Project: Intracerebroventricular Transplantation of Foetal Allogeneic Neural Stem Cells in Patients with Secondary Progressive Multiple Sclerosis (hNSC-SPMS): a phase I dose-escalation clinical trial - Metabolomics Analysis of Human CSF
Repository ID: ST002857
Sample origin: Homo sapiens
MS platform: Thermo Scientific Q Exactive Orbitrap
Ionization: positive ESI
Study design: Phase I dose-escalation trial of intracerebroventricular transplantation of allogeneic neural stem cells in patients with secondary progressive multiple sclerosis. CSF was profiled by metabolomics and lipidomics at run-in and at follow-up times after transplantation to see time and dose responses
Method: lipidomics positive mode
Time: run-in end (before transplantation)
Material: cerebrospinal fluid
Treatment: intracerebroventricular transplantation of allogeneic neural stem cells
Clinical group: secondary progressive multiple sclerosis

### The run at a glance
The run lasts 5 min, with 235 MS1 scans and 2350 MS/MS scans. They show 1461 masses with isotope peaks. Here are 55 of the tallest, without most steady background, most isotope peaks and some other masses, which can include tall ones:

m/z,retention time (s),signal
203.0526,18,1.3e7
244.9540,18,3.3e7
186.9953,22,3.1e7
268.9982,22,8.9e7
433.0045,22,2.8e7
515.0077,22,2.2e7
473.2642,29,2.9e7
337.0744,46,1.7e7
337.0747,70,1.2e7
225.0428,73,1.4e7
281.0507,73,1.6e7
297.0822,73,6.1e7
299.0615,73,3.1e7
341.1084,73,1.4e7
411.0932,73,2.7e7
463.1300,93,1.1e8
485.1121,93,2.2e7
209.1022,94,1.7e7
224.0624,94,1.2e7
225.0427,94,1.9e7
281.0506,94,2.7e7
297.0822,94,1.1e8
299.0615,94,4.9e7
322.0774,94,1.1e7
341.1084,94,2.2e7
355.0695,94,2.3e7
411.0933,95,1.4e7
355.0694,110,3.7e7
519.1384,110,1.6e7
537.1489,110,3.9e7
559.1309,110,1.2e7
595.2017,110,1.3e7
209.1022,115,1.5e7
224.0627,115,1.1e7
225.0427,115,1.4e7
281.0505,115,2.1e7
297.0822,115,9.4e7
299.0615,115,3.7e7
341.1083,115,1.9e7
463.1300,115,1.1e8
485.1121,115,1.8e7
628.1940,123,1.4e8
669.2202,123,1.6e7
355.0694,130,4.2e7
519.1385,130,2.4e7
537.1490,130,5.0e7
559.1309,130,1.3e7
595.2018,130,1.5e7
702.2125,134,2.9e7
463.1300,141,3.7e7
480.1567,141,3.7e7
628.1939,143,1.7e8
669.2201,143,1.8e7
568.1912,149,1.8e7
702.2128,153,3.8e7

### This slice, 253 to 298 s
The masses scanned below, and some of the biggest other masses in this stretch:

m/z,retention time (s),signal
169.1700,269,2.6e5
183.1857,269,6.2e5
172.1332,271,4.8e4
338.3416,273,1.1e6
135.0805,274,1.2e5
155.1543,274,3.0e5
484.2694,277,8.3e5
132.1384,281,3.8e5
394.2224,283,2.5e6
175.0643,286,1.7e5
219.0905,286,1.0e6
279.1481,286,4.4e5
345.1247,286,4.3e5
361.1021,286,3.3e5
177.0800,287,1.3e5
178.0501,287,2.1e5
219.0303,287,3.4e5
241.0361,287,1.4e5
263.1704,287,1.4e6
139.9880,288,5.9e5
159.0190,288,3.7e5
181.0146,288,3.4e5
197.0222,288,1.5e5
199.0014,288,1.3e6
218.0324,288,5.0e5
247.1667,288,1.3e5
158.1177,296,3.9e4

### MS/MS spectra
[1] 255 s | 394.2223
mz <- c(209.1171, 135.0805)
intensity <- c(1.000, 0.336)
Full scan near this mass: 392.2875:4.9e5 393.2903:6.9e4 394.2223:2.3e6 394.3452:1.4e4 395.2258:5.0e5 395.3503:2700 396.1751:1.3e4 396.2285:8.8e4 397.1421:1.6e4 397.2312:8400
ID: C21H28O6, seen as [M+NH4]+; assigned to Bisphenol A bis(2,3-dihydroxypropyl) ether, CC(C)(c1ccc(OCC(O)CO)cc1)c1ccc(OCC(O)CO)cc1. Confidence 0.90.
Peaks:
- 209.1171 = C12H17O3+ (*C(C)(C)c1ccc(OCC(O)CO)cc1)
- 135.0805 = C9H11O+
Candidates for C21H28O6 [M+NH4]+, with the chance of each:
- Bisphenol A bis(2,3-dihydroxypropyl) ether, CC(C)(c1ccc(OCC(O)CO)cc1)c1ccc(OCC(O)CO)cc1: 0.90
- none of these: 0.10

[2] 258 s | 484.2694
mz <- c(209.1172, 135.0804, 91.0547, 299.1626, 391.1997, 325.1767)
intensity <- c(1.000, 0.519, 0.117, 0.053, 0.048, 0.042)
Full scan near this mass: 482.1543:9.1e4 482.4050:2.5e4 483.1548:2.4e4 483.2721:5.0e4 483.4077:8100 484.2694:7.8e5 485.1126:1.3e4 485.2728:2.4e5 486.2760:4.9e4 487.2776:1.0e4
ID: Likely formula C28H34O6 ([M+NH4]+, ion C28H38NO6+). Confidence 0.99.
Peaks:
- 209.1172 = C12H17O3+
- 135.0804 = C9H11O+
- 91.0547 = C7H7+
Candidates for C28H34O6 [M+NH4]+, with the chance of each:
- CC(C)(c1ccc(OCC(O)CO)cc1)c1ccc(OCC(O)COCc2ccccc2)cc1 (in silico): 0.22
- none of these: 0.78

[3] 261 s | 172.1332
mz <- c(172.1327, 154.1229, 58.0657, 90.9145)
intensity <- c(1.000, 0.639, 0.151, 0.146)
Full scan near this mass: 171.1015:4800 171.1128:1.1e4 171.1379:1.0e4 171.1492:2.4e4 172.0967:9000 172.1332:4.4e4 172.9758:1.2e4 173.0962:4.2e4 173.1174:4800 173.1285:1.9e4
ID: The ion is C9H18NO2+. Confidence 0.98.
Peaks:
- 172.1327 = precursor
- 154.1229 = C9H16NO+ (loss of H2O)
- 58.0657 = C3H8N+

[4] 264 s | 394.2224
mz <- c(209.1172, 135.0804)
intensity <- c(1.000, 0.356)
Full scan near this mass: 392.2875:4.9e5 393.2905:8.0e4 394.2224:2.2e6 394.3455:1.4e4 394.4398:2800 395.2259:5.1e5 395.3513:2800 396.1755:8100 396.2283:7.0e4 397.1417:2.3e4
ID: C21H28O6, seen as [M+NH4]+; assigned to Bisphenol A bis(2,3-dihydroxypropyl) ether, CC(C)(c1ccc(OCC(O)CO)cc1)c1ccc(OCC(O)CO)cc1. Confidence 0.93.
Peaks:
- 209.1172 = C12H17O3+ (*C(C)(C)c1ccc(OCC(O)CO)cc1)
- 135.0804 = C9H11O+
Candidates for C21H28O6 [M+NH4]+, with the chance of each:
- Bisphenol A bis(2,3-dihydroxypropyl) ether, CC(C)(c1ccc(OCC(O)CO)cc1)c1ccc(OCC(O)CO)cc1: 0.93
- none of these: 0.07

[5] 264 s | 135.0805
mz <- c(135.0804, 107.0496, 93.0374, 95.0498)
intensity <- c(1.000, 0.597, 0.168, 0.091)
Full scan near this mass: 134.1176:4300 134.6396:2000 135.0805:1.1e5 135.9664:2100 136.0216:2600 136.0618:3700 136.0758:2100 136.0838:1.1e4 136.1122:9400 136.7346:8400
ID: The ion is C9H11O+. May be an in-source fragment. Confidence 1.00.
Peaks:
- 135.0804 = precursor
- 107.0496 = C7H7O+ (loss of C2H4)
- 95.0498 = C6H7O+ (loss of C3H4)

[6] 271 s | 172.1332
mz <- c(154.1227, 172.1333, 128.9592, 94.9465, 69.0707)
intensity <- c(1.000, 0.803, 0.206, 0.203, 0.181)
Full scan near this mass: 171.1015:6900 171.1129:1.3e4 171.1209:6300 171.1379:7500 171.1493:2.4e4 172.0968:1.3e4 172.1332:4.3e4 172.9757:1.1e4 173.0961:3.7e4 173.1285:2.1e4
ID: The ion is C9H18NO2+. Confidence 0.93.
Peaks:
- 172.1333 = precursor
- 154.1227 = C9H16NO+ (loss of H2O)
- 69.0707 = C5H9+
Candidates for C9H17NO2 [M+H]+, with the chance of each:
- 1-[(2R)-2-hydroxypropyl]-3-methylpiperidin-2-one, CC(O)CN1CCCC(C)C1=O: 0.14
- none of these: 0.86

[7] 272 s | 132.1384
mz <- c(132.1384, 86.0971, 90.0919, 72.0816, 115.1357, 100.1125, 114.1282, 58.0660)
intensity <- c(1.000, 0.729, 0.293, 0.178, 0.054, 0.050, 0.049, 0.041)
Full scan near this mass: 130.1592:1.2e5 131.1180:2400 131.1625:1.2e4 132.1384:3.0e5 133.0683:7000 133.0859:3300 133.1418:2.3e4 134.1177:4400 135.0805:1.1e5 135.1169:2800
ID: The ion is C7H18NO+. Confidence 1.00.
Peaks:
- 132.1384 = precursor
- 114.1282 = C7H16N+ (loss of H2O)
- 100.1125 = C6H14N+ (loss of CH4O)
- 90.0919 = C4H12NO+ (loss of C3H6)
- 86.0971 = C5H12N+ (loss of C2H6O)
- 72.0816 = C4H10N+ (loss of C3H8O)
- 58.0660 = C3H8N+ (loss of C4H10O)

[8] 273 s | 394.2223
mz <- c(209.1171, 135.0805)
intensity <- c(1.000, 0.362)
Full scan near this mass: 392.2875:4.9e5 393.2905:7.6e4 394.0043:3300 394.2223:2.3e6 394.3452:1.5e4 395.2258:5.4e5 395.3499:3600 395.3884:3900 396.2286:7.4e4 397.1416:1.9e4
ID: C21H28O6, seen as [M+NH4]+; assigned to Bisphenol A bis(2,3-dihydroxypropyl) ether, CC(C)(c1ccc(OCC(O)CO)cc1)c1ccc(OCC(O)CO)cc1. Confidence 0.93.
Peaks:
- 209.1171 = C12H17O3+ (*C(C)(C)c1ccc(OCC(O)CO)cc1)
- 135.0805 = C9H11O+
Candidates for C21H28O6 [M+NH4]+, with the chance of each:
- Bisphenol A bis(2,3-dihydroxypropyl) ether, CC(C)(c1ccc(OCC(O)CO)cc1)c1ccc(OCC(O)CO)cc1: 0.93
- none of these: 0.07

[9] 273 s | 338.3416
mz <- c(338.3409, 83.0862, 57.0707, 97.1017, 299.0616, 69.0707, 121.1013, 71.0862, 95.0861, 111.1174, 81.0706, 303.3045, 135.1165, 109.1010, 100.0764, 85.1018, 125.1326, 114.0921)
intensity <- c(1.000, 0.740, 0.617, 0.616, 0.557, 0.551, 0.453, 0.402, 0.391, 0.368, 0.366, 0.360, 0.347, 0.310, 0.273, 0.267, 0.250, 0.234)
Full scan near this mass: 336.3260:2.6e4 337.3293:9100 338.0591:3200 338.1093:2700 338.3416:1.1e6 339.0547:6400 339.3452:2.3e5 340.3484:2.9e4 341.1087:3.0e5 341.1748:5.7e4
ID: [M+H]+ of FA 22:1 amide, C22H43NO. Confidence 0.90.
Peaks:
- 338.3409 = precursor
- 303.3045 = C22H39+ (loss of H2O + NH3)
- 135.1165 = C10H15+
- 125.1326 = C9H17+
- 121.1013 = C9H13+
- 114.0921 = C6H12NO+
- 111.1174 = C8H15+
- 109.1010 = C8H13+
- 100.0764 = C5H10NO+
- 97.1017 = C7H13+
- 95.0861 = C7H11+
- 85.1018 = C6H13+
- 83.0862 = C6H11+
- 81.0706 = C6H9+
- 71.0862 = C5H11+
- 69.0707 = C5H9+
- 57.0707 = C4H9+

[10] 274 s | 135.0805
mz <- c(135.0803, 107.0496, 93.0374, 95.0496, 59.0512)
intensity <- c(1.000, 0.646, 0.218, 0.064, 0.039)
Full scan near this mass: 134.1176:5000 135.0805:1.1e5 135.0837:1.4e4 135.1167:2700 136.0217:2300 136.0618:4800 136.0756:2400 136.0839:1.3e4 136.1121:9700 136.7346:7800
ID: The ion is C9H11O+. May be an in-source fragment. Confidence 1.00.
Peaks:
- 135.0803 = precursor
- 107.0496 = C7H7O+ (loss of C2H4)
- 95.0496 = C6H7O+ (loss of C3H4)

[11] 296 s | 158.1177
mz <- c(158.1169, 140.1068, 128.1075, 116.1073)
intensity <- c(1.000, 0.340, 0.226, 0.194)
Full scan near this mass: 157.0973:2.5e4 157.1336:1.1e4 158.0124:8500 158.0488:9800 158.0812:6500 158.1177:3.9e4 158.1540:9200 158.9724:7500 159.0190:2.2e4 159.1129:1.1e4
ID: The ion is C8H16NO2+. Confidence 0.99.
Peaks:
- 158.1169 = precursor
- 140.1068 = C8H14NO+ (loss of H2O)
- 128.1075 = C7H14NO+ (loss of CH2O)
- 116.1073 = C6H14NO+ (loss of C2H2O)

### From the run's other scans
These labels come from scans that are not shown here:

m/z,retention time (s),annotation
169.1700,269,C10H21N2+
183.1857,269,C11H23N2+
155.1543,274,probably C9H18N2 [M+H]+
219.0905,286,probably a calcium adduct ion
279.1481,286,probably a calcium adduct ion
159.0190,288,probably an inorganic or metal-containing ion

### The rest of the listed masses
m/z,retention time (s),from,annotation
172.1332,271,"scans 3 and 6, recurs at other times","C9H18NO2+ (perhaps background, or a peak's tail)"
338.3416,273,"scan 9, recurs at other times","FA 22:1 amide, C22H43NO [M+H]+, usually a lab contaminant (perhaps background, or a peak's tail)"
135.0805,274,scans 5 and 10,C9H11O+
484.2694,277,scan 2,probably C28H34O6 [M+NH4]+
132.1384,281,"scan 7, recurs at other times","C7H18NO+ (perhaps background, or a peak's tail)"
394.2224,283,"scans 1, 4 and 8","Bisphenol A bis(2,3-dihydroxypropyl) ether, C21H28O6 [M+NH4]+, usually a lab contaminant"
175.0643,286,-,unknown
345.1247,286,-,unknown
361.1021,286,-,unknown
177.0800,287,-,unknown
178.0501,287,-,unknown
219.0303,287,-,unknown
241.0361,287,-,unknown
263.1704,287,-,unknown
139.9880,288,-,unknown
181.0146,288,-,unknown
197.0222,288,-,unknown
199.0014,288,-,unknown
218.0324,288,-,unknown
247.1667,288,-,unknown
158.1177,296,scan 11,C8H16NO2+